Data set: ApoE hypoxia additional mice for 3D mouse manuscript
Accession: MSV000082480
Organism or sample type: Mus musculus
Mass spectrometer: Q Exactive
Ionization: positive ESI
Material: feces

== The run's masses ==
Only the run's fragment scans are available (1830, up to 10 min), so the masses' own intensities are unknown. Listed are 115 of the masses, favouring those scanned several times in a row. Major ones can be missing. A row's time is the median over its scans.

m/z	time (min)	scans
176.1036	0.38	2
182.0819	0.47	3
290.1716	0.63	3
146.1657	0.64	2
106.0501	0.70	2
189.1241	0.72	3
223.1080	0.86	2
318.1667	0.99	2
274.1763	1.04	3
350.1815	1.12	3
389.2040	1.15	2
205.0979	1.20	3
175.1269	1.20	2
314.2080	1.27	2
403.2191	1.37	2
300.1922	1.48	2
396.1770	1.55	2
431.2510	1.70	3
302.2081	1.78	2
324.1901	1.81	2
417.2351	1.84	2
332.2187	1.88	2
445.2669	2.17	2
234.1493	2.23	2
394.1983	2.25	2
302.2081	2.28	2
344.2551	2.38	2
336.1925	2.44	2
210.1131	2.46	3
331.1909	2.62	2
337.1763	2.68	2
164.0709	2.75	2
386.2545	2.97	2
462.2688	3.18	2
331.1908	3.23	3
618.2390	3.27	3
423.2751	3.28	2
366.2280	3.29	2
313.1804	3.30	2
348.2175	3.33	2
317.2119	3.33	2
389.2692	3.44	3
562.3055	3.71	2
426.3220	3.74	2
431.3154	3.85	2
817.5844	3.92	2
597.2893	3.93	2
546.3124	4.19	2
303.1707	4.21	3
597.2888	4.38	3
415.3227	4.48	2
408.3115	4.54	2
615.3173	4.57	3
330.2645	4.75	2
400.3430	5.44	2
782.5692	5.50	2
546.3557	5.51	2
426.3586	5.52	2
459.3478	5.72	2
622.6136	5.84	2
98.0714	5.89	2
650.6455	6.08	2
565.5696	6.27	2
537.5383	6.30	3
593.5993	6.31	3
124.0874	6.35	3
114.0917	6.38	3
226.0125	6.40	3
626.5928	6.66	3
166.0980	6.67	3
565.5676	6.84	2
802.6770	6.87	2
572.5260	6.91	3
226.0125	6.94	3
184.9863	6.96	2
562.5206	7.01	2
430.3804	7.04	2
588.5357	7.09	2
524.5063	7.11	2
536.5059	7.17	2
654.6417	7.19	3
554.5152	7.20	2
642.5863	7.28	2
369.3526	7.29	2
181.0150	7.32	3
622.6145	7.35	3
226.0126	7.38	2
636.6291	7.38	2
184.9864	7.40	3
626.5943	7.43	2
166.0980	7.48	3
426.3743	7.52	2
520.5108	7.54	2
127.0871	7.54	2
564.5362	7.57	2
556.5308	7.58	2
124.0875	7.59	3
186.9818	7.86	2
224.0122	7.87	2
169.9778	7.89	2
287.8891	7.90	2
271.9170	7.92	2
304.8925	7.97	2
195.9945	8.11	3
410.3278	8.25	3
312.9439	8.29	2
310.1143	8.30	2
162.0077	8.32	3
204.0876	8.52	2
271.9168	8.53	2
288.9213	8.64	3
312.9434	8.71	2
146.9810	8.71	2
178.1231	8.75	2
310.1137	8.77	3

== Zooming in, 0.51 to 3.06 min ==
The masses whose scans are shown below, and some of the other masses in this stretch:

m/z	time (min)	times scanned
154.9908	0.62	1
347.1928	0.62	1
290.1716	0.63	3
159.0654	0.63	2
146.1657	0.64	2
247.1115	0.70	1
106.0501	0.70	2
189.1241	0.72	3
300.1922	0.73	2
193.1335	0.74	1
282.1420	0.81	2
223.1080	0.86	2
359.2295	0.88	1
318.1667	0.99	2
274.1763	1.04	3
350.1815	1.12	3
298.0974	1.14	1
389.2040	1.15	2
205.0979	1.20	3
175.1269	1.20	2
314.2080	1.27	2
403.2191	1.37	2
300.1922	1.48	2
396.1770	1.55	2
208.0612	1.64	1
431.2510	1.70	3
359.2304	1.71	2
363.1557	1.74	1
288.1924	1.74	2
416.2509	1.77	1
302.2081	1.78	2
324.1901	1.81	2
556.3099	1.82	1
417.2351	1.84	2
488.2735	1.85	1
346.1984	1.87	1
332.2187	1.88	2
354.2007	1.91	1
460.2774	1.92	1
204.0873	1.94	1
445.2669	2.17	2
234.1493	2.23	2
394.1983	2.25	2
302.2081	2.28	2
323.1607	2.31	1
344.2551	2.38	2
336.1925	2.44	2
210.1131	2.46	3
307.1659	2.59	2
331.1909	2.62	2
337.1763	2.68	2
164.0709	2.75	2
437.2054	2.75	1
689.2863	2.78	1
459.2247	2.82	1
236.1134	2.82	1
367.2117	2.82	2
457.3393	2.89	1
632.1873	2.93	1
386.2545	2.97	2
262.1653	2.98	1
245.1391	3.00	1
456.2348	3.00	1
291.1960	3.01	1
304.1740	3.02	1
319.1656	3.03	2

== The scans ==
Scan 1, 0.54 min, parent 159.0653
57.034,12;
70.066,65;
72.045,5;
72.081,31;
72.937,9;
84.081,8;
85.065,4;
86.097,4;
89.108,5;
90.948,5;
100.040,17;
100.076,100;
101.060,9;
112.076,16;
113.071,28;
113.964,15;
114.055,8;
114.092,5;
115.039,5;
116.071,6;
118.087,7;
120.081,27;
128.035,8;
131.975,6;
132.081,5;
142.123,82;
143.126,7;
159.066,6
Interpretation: Low-mass fragments fit 128.035 C5H6NO3+, 120.081 C8H10N+, 114.055 C5H8NO2+, 113.071 C5H9N2O+, 101.060 C5H9O2+, 100.040 C4H6NO2+, 57.034 C3H5O+. Commonly read as 120.081 (phenylalanine immonium), though other structures fit. No formula scored well. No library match.

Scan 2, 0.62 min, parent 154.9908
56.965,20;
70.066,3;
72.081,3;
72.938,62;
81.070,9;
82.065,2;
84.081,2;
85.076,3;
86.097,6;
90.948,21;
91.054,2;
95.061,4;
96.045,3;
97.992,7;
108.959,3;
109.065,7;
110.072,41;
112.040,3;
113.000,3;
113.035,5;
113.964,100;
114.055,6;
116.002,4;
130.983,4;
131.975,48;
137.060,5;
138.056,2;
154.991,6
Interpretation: Reads as iron adduct ion (FeC4H7N2O+). (p = 0.95)

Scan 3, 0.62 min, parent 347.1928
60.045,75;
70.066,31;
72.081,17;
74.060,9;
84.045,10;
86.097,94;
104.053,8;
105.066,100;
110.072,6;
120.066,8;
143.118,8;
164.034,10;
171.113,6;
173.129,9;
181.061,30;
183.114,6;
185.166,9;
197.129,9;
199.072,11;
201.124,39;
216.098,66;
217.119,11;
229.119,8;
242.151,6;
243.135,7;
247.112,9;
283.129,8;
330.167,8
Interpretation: [M+H]+ of C14H26N4O6; a weak lead is Ser-Gln-Ile, CCC(C)C(NC(=O)C(CCC(N)=O)NC(=O)C(N)CO)C(=O)O or something close to it. (p = 0.52).
Ranked candidates for C14H26N4O6 [M+H]+: Ser-Gln-Ile, CCC(C)C(NC(=O)C(CCC(N)=O)NC(=O)C(N)CO)C(=O)O, p=13%; Ser-Gln-Leu, CC(C)CC(NC(=O)C(CCC(N)=O)NC(=O)C(N)CO)C(=O)O, p=10%; none of these, p=77%
Annotated peaks: 60.045 C2H6NO+; 70.066 C4H8N+; 72.081 C4H10N+; 74.060 C3H8NO+; 84.045 C4H6NO+; 86.097 C5H12N+; 105.066 C3H9N2O2+; 110.072 C5H8N3+; 120.066 C4H10NO3+; 143.118 C7H15N2O+; 164.034 C8H6NO3+; 171.113 C8H15N2O2+; 173.129 C8H17N2O2+; 181.061 C8H9N2O3+; 183.114 C9H15N2O2+; 185.166 C10H21N2O+; 197.129 C10H17N2O2+; 199.072 C8H11N2O4+; 201.124 C9H17N2O3+; 216.098 C8H14N3O4+; 217.119 C9H17N2O4+; 229.119 C10H17N2O4+; 242.151 C11H20N3O3+; 243.135 C11H19N2O4+; 283.129 C13H19N2O5+; 330.167 C14H24N3O6+ loss of NH3

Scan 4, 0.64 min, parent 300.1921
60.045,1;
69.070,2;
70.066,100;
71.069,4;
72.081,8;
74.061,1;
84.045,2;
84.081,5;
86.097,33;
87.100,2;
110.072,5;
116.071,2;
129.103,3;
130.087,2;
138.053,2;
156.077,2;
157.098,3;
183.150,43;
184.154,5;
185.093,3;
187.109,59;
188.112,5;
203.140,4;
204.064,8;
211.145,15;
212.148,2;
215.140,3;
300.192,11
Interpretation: C14H26N3O4+; most likely C14H25N3O4 as [M+H]+. No structure assigned. (p = 0.98).
Ranked candidates for C14H25N3O4 [M+H]+: Ile-Pro-Ala, CCC(C)C(N)C(=O)N1CCCC1C(=O)NC(C)C(=O)O, p=16%; Leu-Pro-Ala, CC(C)CC(N)C(=O)N1CCCC1C(=O)NC(C)C(=O)O, p=11%; none of these, p=73%
Annotated peaks: 70.066 C4H8N+; 72.081 C4H10N+; 84.081 C5H10N+; 86.097 C5H12N+; 110.072 C5H8N3+; 183.150 C10H19N2O+; 187.109 C8H15N2O3+; 203.140 C9H19N2O3+ loss of C5H7NO; 211.145 C11H19N2O2+ loss of C3H7NO2; 300.192 precursor

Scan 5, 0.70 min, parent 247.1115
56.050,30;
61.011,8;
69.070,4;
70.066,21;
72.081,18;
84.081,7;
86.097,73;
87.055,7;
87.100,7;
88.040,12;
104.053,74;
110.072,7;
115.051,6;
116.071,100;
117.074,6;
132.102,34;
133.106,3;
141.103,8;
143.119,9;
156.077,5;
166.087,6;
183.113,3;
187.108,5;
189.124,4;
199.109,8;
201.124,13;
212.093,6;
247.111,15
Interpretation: [M+H]+ of C10H18N2O3S; probably Methionylproline, CSCCC(N)C(=O)N1CCCC1C(=O)O or a near isomer. (p = 0.71).
Annotated peaks: 56.050 C3H6N+; 61.011 C2H5S+; 69.070 C5H9+; 70.066 C4H8N+; 72.081 C4H10N+; 84.081 C5H10N+; 86.097 C5H12N+; 87.055 C3H7N2O+; 88.040 C3H6NO2+; 104.053 C4H10NS+; 115.051 C4H7N2O2+; 116.071 C5H10NO2+; 132.102 C6H14NO2+; 141.103 C7H13N2O+; 143.119 C7H15N2O+; 166.087 C9H12NO2+; 187.108 C8H15N2O3+ loss of C2H4S; 189.124 C8H17N2O3+ loss of C2H2S; 199.109 C9H15N2O3+ loss of CH4S; 201.124 C9H17N2O3+ loss of CH2S; 247.111 precursor

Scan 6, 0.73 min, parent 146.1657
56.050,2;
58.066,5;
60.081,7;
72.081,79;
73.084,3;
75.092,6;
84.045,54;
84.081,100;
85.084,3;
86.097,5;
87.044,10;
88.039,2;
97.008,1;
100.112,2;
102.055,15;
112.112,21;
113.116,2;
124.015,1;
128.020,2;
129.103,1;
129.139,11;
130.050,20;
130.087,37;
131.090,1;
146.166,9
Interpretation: Composition C7H20N3+; not identified further. Some main peaks are unassigned, so the spectrum may be mixed.

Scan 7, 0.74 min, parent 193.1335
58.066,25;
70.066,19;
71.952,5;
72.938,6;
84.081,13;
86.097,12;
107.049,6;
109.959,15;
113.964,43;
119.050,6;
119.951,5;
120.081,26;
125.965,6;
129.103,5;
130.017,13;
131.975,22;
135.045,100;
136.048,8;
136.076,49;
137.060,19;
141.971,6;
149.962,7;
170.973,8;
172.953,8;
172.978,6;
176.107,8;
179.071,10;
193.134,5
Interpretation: Ion formula probably C11H17N2O+. A better scan would help confirm this. Some main peaks are unassigned, so the spectrum may be mixed.

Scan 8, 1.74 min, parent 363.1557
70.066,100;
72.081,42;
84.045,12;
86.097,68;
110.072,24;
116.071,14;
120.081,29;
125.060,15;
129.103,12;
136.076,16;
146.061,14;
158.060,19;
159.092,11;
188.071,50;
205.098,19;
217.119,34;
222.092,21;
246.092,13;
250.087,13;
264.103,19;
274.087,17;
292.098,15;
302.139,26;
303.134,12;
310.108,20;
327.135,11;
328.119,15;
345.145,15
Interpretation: Ion formula probably C18H23N2O6+. (p = 0.54).
Annotated peaks: 70.066 C4H8N+; 72.081 C4H10N+; 84.045 C4H6NO+; 86.097 C5H12N+; 116.071 C5H10NO2+; 120.081 C8H10N+; 125.060 C7H9O2+; 129.103 C6H13N2O+; 136.076 C8H10NO+; 146.061 C9H8NO+; 158.060 C10H8NO+; 159.092 C10H11N2+; 188.071 C11H10NO2+; 205.098 C11H13N2O2+; 217.119 C9H17N2O4+; 222.092 C15H12NO+; 246.092 C17H12NO+; 250.087 C16H12NO2+; 264.103 C17H14NO2+; 274.087 C18H12NO2+; 292.098 C18H14NO3+; 302.139 C17H20NO4+ loss of CH3NO2; 310.108 C18H16NO4+ loss of 2 H2O + NH3; 327.135 C18H19N2O4+ loss of 2 H2O; 328.119 C18H18NO5+ loss of H2O + NH3; 345.145 C18H21N2O5+ loss of H2O

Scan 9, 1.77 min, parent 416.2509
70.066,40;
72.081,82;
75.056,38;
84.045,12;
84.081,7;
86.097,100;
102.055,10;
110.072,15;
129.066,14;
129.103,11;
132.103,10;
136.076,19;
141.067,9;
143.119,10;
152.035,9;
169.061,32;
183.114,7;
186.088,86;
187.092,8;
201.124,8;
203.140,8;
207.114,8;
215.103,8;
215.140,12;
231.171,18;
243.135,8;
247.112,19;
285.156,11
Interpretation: C18H34N5O6+; most likely C18H33N5O6 as [M+H]+. No structure assigned. (p = 0.98).
Annotated peaks: 70.066 C4H8N+; 72.081 C4H10N+; 75.056 C2H7N2O+; 84.045 C4H6NO+; 84.081 C5H10N+; 86.097 C5H12N+; 102.055 C4H8NO2+; 110.072 C5H8N3+; 129.066 C5H9N2O2+; 129.103 C6H13N2O+; 132.103 C6H14NO2+; 136.076 C8H10NO+; 141.067 C6H9N2O2+; 143.119 C7H15N2O+; 152.035 C7H6NO3+; 169.061 C7H9N2O3+; 183.114 C9H15N2O2+; 186.088 C7H12N3O3+; 201.124 C9H17N2O3+; 203.140 C9H19N2O3+; 207.114 C11H15N2O2+; 215.103 C9H15N2O4+; 215.140 C10H19N2O3+; 231.171 C11H23N2O3+; 243.135 C11H19N2O4+; 285.156 C12H21N4O4+

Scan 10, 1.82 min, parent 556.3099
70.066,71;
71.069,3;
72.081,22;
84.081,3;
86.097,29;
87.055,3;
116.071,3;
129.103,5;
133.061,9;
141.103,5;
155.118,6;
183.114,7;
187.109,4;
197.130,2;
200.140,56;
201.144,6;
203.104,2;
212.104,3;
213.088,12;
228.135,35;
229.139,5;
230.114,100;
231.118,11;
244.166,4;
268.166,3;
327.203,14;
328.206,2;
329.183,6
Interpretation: C24H42N7O8+; most likely C24H41N7O8 as [M+H]+. No structure assigned. (p = 0.96).
Ranked candidates for C24H41N7O8 [M+H]+: CCC(C)C(NC(=O)C(N)CC(N)=O)C(=O)NC(C(=O)N1CCCC1C(=O)NC(CC(N)=O)C(=O)O)C(C)C (in silico), p=12%; CC(C)CC(NC(=O)C(N)CC(N)=O)C(=O)NC(C(=O)N1CCCC1C(=O)NC(CC(N)=O)C(=O)O)C(C)C (in silico), p=3%; none of these, p=85%
Annotated peaks: 70.066 C4H8N+; 72.081 C4H10N+; 86.097 C5H12N+; 129.103 C6H13N2O+; 133.061 C4H9N2O3+; 141.103 C7H13N2O+; 155.118 C8H15N2O+; 183.114 C9H15N2O2+; 200.140 C9H18N3O2+; 213.088 C9H13N2O4+; 228.135 C10H18N3O3+; 230.114 C9H16N3O4+; 329.183 C14H25N4O5+

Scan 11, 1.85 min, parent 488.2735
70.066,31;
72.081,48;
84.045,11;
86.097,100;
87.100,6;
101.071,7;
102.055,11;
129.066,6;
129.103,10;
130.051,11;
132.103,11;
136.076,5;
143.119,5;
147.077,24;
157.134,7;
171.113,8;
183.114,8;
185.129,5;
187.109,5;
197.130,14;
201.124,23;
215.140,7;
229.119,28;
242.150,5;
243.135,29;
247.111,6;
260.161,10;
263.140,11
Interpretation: C21H38N5O8+; most likely C21H37N5O8 as [M+H]+. No structure assigned. (p = 0.95).
Annotated peaks: 70.066 C4H8N+; 72.081 C4H10N+; 84.045 C4H6NO+; 86.097 C5H12N+; 101.071 C4H9N2O+; 102.055 C4H8NO2+; 129.066 C5H9N2O2+; 129.103 C6H13N2O+; 130.051 C5H8NO3+; 132.103 C6H14NO2+; 136.076 C8H10NO+; 143.119 C7H15N2O+; 147.077 C5H11N2O3+; 157.134 C8H17N2O+; 171.113 C8H15N2O2+; 183.114 C9H15N2O2+; 185.129 C9H17N2O2+; 187.109 C8H15N2O3+; 197.130 C10H17N2O2+; 201.124 C9H17N2O3+; 215.140 C10H19N2O3+; 229.119 C10H17N2O4+; 242.150 C11H20N3O3+; 243.135 C11H19N2O4+; 260.161 C11H22N3O4+; 263.140 C14H19N2O3+

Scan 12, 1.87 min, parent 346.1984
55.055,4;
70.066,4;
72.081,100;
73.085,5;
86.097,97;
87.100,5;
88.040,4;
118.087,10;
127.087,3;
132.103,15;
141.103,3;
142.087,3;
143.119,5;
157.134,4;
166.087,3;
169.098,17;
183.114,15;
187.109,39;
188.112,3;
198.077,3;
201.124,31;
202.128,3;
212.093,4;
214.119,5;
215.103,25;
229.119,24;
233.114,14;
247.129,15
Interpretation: C15H28N3O6+; most likely C15H27N3O6 as [M+H]+. No structure assigned. (p = 0.98).
Ranked candidates for C15H27N3O6 [M+H]+: Val-Asp-Ile, CCC(C)C(NC(=O)C(CC(=O)O)NC(=O)C(N)C(C)C)C(=O)O, p=9%; Val-Asp-Leu, CC(C)CC(NC(=O)C(CC(=O)O)NC(=O)C(N)C(C)C)C(=O)O, p=7%; none of these, p=84%
Annotated peaks: 70.066 C4H8N+; 72.081 C4H10N+; 86.097 C5H12N+; 88.040 C3H6NO2+; 118.087 C5H12NO2+; 132.103 C6H14NO2+; 143.119 C7H15N2O+; 169.098 C8H13N2O2+; 183.114 C9H15N2O2+; 187.109 C8H15N2O3+; 201.124 C9H17N2O3+; 212.093 C10H14NO4+; 214.119 C9H16N3O3+; 215.103 C9H15N2O4+; 229.119 C10H17N2O4+; 233.114 C9H17N2O5+; 247.129 C10H19N2O5+ loss of C5H9NO

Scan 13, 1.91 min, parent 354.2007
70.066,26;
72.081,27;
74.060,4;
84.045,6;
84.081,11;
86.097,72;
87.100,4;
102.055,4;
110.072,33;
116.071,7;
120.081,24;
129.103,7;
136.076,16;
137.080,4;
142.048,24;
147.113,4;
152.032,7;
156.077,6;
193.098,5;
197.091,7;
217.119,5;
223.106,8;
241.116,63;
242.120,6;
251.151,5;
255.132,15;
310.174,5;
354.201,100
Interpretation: C15H29N3NaO5+; most likely C15H29N3O5 as [M+Na]+. No structure assigned. (p = 0.91).
Annotated peaks: 70.066 C4H8N+; 72.081 C4H10N+; 74.060 C3H8NO+; 84.045 C4H6NO+; 84.081 C5H10N+; 86.097 C5H12N+; 102.055 C4H8NO2+; 110.072 C5H8N3+; 116.071 C5H10NO2+; 120.081 C8H10N+; 129.103 C6H13N2O+; 136.076 C8H10NO+; 142.048 C4H9NNaO3+; 147.113 C6H15N2O2+; 152.032 C5H7NNaO3+; 156.077 C6H10N3O2+; 197.091 C7H14N2NaO3+; 217.119 C9H17N2O4+; 223.106 C9H16N2NaO3+; 241.116 C9H18N2NaO4+; 255.132 C10H20N2NaO4+ loss of C5H9NO; 310.174 C13H25N3NaO4+ loss of C2H4O; 354.201 precursor

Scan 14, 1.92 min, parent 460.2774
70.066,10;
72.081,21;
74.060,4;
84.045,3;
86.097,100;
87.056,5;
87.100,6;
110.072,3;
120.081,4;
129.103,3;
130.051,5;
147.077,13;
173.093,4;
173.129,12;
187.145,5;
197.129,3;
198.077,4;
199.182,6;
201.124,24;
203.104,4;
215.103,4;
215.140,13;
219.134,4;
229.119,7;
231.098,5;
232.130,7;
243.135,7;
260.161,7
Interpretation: C20H38N5O7+; most likely C20H37N5O7 as [M+H]+. No structure assigned. (p = 0.96).
Annotated peaks: 70.066 C4H8N+; 72.081 C4H10N+; 86.097 C5H12N+; 87.056 C3H7N2O+; 130.051 C5H8NO3+; 147.077 C5H11N2O3+; 173.129 C8H17N2O2+; 187.145 C9H19N2O2+; 199.182 C11H23N2O+; 201.124 C9H17N2O3+; 215.140 C10H19N2O3+; 219.134 C9H19N2O4+; 229.119 C10H17N2O4+; 231.098 C9H15N2O5+; 232.130 C9H18N3O4+; 243.135 C11H19N2O4+; 260.161 C11H22N3O4+

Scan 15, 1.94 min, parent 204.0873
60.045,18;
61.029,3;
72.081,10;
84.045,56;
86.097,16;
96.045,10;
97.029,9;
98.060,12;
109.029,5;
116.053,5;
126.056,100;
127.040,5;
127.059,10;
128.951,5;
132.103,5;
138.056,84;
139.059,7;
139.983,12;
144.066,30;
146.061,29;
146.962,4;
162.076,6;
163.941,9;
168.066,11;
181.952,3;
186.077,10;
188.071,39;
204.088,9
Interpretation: Composition C8H14NO5+; not identified further. (p = 1.00).
Annotated peaks: 60.045 C2H6NO+; 72.081 C4H10N+; 84.045 C4H6NO+; 86.097 C5H12N+; 96.045 C5H6NO+; 97.029 C5H5O2+; 98.060 C5H8NO+; 109.029 C6H5O2+; 126.056 C6H8NO2+ loss of C2H6O3; 127.040 C6H7O3+ loss of C2H7NO2; 132.103 C6H14NO2+ loss of C2O3; 138.056 C7H8NO2+; 144.066 C6H10NO3+ loss of C2H4O2; 162.076 C6H12NO4+ loss of C2H2O; 168.066 C8H10NO3+ loss of 2 H2O; 186.077 C8H12NO4+ loss of H2O; 204.088 precursor

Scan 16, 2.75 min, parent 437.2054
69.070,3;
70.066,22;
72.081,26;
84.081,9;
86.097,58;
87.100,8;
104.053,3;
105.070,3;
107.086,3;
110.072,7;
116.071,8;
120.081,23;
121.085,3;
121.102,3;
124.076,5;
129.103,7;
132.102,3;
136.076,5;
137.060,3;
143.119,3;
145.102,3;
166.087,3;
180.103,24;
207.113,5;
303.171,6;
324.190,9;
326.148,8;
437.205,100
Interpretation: C23H30N2NaO5+; most likely C23H30N2O5 as [M+Na]+. No structure assigned. Another ion of the same compound would help confirm this. (p = 0.87).
Annotated peaks: 69.070 C5H9+; 70.066 C4H8N+; 72.081 C4H10N+; 84.081 C5H10N+; 86.097 C5H12N+; 105.070 C8H9+; 107.086 C8H11+; 116.071 C5H10NO2+; 120.081 C8H10N+; 121.102 C9H13+; 124.076 C7H10NO+; 129.103 C6H13N2O+; 132.102 C6H14NO2+; 136.076 C8H10NO+; 137.060 C8H9O2+; 143.119 C7H15N2O+; 145.102 C11H13+; 166.087 C9H12NO2+; 180.103 C10H14NO2+; 207.113 C11H15N2O2+; 303.171 C17H23N2O3+; 437.205 precursor

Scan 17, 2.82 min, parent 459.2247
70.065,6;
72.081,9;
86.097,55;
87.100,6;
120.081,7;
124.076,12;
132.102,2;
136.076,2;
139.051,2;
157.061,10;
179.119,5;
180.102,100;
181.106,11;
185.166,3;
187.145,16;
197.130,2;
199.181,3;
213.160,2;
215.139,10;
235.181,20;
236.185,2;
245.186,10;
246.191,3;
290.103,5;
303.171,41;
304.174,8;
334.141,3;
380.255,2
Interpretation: Low-mass fragments fit 157.061 C6H9N2O3+, 124.076 C7H10NO+, 120.081 C8H10N+, 86.097 C5H12N+, 72.081 C4H10N+, 70.065 C4H8N+. Commonly read as 86.097 (leucine or isoleucine immonium), though other structures fit. Ranked ion formulas (unconfirmed): C23H31N4O6+, score 0.42. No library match.

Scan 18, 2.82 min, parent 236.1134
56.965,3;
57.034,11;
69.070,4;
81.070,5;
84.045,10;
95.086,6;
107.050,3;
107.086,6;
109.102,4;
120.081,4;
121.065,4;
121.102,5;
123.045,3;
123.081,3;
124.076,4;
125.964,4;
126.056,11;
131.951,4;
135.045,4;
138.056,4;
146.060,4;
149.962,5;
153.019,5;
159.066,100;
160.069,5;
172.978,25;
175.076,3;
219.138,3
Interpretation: [M+NH4]+ of C9H14O6; a weak lead is triacetin, CC(=O)OCC(COC(C)=O)OC(C)=O or something close to it. (p = 0.70).
Ranked candidates for C9H14O6 [M+NH4]+: triacetin, CC(=O)OCC(COC(C)=O)OC(C)=O, p=49%; 1,1-diacetyloxypropan-2-yl acetate, CC(=O)OC(C)C(OC(C)=O)OC(C)=O, p=4%; none of these, p=47%
Annotated peaks: 57.034 C3H5O+; 81.070 C6H9+; 95.086 C7H11+; 107.086 C8H11+; 109.102 C8H13+; 121.065 C8H9O+; 135.045 C8H7O2+; 159.066 C7H11O4+ loss of C2H7NO2

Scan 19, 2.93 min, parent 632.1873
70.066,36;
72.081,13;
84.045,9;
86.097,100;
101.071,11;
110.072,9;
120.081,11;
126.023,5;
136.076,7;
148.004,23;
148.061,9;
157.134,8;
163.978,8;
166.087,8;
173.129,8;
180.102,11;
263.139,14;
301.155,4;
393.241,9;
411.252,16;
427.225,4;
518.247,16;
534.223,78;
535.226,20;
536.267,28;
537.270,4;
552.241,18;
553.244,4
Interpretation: Low-mass fragments fit 173.129 C8H17N2O2+, 166.087 C9H12NO2+, 157.134 C8H17N2O+, 148.061 C5H10NO4+, 136.076 C8H10NO+, 120.081 C8H10N+, 110.072 C5H8N3+, 101.071 C4H9N2O+, 86.097 C5H12N+, 84.045 C4H6NO+, 72.081 C4H10N+, 70.066 C4H8N+. Commonly read as 86.097 (leucine or isoleucine immonium), 70.066 (proline immonium), though other structures fit. No formula scored well. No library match.

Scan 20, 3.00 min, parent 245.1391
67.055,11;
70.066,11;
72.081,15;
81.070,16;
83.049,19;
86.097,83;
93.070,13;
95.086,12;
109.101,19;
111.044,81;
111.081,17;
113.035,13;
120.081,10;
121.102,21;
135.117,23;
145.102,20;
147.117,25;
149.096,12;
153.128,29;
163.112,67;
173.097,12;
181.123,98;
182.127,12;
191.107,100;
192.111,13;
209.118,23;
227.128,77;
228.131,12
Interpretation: Neutral losses: H2O to 227.128, 2 H2O to 209.118, 3 H2O to 191.107, CH2O2 + H2O to 181.123. Low-mass fragments fit 153.128 C10H17O+, 135.117 C10H15+, 121.102 C9H13+, 120.081 C8H10N+, 111.081 C7H11O+, 111.044 C6H7O2+, 109.101 C8H13+, 95.086 C7H11+, 93.070 C7H9+, 86.097 C5H12N+, 83.049 C5H7O+, 81.070 C6H9+, 72.081 C4H10N+, 70.066 C4H8N+, 67.055 C5H7+. Commonly read as 86.097 (leucine or isoleucine immonium), though other structures fit. No formula scored well. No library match.

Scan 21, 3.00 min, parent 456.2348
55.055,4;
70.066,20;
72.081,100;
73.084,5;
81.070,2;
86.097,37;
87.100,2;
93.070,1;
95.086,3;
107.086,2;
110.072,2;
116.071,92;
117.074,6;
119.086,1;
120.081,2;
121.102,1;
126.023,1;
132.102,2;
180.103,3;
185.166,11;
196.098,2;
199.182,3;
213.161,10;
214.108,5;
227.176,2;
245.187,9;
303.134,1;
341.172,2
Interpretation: Low-mass fragments fit 116.071 C5H10NO2+, 86.097 C5H12N+, 72.081 C4H10N+, 70.066 C4H8N+. Commonly read as 86.097 (leucine or isoleucine immonium), 70.066 (proline immonium), though other structures fit. Ranked ion formulas (unconfirmed): C21H34N3O8+, score 0.47. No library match.

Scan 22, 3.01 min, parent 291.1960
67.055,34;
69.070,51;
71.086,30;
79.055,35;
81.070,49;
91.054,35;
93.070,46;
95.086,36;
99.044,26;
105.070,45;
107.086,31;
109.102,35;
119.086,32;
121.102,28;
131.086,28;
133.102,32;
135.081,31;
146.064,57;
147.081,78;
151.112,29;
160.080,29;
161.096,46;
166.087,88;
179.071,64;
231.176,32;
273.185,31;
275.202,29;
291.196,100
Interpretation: Composition C18H27O3+; not identified further. May be an in-source fragment. (p = 1.00).
Annotated peaks: 67.055 C5H7+; 69.070 C5H9+; 71.086 C5H11+; 79.055 C6H7+; 81.070 C6H9+; 91.054 C7H7+; 93.070 C7H9+; 95.086 C7H11+; 99.044 C5H7O2+; 105.070 C8H9+; 107.086 C8H11+; 109.102 C8H13+; 119.086 C9H11+; 121.102 C9H13+; 131.086 C10H11+; 133.102 C10H13+; 135.081 C9H11O+; 147.081 C10H11O+; 151.112 C10H15O+; 161.096 C11H13O+; 179.071 C10H11O3+; 231.176 C16H23O+ loss of C2H4O2; 273.185 C18H25O2+ loss of H2O; 291.196 precursor

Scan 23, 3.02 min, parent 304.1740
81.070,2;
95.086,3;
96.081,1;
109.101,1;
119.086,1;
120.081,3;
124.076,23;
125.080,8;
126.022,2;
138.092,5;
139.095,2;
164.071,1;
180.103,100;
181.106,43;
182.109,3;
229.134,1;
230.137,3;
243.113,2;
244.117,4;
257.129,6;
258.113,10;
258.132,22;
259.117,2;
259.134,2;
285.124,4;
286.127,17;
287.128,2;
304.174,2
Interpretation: Ion formula probably C17H23N2O3+. What was isolated is the M+1 isotope of that ion. (p = 0.71)

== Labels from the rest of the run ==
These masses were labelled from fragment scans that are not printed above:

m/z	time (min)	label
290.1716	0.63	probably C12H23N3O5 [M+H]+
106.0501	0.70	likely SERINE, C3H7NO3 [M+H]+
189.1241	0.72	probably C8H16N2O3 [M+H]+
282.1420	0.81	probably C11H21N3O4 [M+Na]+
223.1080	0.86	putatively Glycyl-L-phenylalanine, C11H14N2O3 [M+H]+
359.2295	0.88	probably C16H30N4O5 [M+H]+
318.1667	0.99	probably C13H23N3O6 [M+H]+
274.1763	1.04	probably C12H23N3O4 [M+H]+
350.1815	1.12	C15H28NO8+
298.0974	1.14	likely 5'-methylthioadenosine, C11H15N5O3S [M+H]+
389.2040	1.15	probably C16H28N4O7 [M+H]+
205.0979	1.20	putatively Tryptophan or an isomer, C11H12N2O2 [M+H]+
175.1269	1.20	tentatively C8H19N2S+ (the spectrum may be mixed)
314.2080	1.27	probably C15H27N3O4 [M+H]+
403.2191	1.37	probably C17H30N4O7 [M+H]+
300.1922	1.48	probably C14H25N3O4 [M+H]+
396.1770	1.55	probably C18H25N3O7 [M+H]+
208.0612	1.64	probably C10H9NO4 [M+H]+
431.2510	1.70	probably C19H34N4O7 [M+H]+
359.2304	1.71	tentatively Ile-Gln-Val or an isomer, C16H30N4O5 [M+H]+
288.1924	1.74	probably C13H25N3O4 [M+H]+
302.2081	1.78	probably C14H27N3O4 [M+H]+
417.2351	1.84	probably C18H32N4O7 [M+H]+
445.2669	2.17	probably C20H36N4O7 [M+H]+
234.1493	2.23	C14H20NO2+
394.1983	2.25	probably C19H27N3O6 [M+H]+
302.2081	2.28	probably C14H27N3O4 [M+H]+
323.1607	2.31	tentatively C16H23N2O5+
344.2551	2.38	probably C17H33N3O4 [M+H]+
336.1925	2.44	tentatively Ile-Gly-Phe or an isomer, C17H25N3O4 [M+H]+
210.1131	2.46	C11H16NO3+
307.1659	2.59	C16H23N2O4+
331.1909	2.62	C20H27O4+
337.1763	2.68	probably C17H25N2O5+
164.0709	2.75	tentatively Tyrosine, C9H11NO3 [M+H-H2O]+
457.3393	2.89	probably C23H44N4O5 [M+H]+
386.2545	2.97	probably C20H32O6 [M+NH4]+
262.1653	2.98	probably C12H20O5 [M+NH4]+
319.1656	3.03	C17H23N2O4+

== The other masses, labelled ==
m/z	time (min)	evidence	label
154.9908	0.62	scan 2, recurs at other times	probably an iron adduct ion (perhaps background, or a peak's tail)
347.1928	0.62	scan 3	tentatively Ser-Gln-Ile or an isomer, C14H26N4O6 [M+H]+
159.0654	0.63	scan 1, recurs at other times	unlabelled (perhaps background, or a peak's tail)
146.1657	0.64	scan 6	probably C7H20N3+ (the spectrum may be mixed)
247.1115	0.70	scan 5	likely Methionylproline or an isomer, C10H18N2O3S [M+H]+
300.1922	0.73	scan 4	probably C14H25N3O4 [M+H]+
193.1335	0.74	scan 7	tentatively C11H17N2O+ (the spectrum may be mixed)
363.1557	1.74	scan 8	tentatively C18H23N2O6+
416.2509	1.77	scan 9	probably C18H33N5O6 [M+H]+
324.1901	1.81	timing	probably [M+Na]+ of the molecule that gives 302.2081 (C14H27N3O4)
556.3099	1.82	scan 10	probably C24H41N7O8 [M+H]+
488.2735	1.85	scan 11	probably C21H37N5O8 [M+H]+
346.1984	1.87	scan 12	probably C15H27N3O6 [M+H]+
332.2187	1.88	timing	probably [M+H]+ of the molecule that gives 354.2007 (C15H29N3O5)
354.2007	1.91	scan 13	probably C15H29N3O5 [M+Na]+
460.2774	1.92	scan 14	probably C20H37N5O7 [M+H]+
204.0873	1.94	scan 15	C8H14NO5+
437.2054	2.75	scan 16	probably C23H30N2O5 [M+Na]+
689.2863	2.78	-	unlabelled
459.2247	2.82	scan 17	unlabelled
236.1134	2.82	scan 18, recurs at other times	tentatively triacetin or an isomer, C9H14O6 [M+NH4]+ (perhaps background, or a peak's tail)
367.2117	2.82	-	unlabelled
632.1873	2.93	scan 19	unlabelled
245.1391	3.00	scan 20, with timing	probably [M+H]+ of the molecule that gives 262.1653 (C12H20O5)
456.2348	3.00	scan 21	unlabelled
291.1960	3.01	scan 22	C18H27O3+
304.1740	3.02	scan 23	perhaps an isotope peak of C17H23N2O3+

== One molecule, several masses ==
- At 1.78 min, 2 masses probably come from one molecule, C14H27N3O4: 302.2081 [M+H]+ and 324.1901 [M+Na]+.
- At 1.91 min, 2 masses probably come from one molecule, C15H29N3O5: 354.2007 [M+Na]+ and 332.2187 [M+H]+.
- At 2.98 min, 2 masses probably come from one molecule, C12H20O5: 262.1653 [M+NH4]+ and 245.1391 [M+H]+.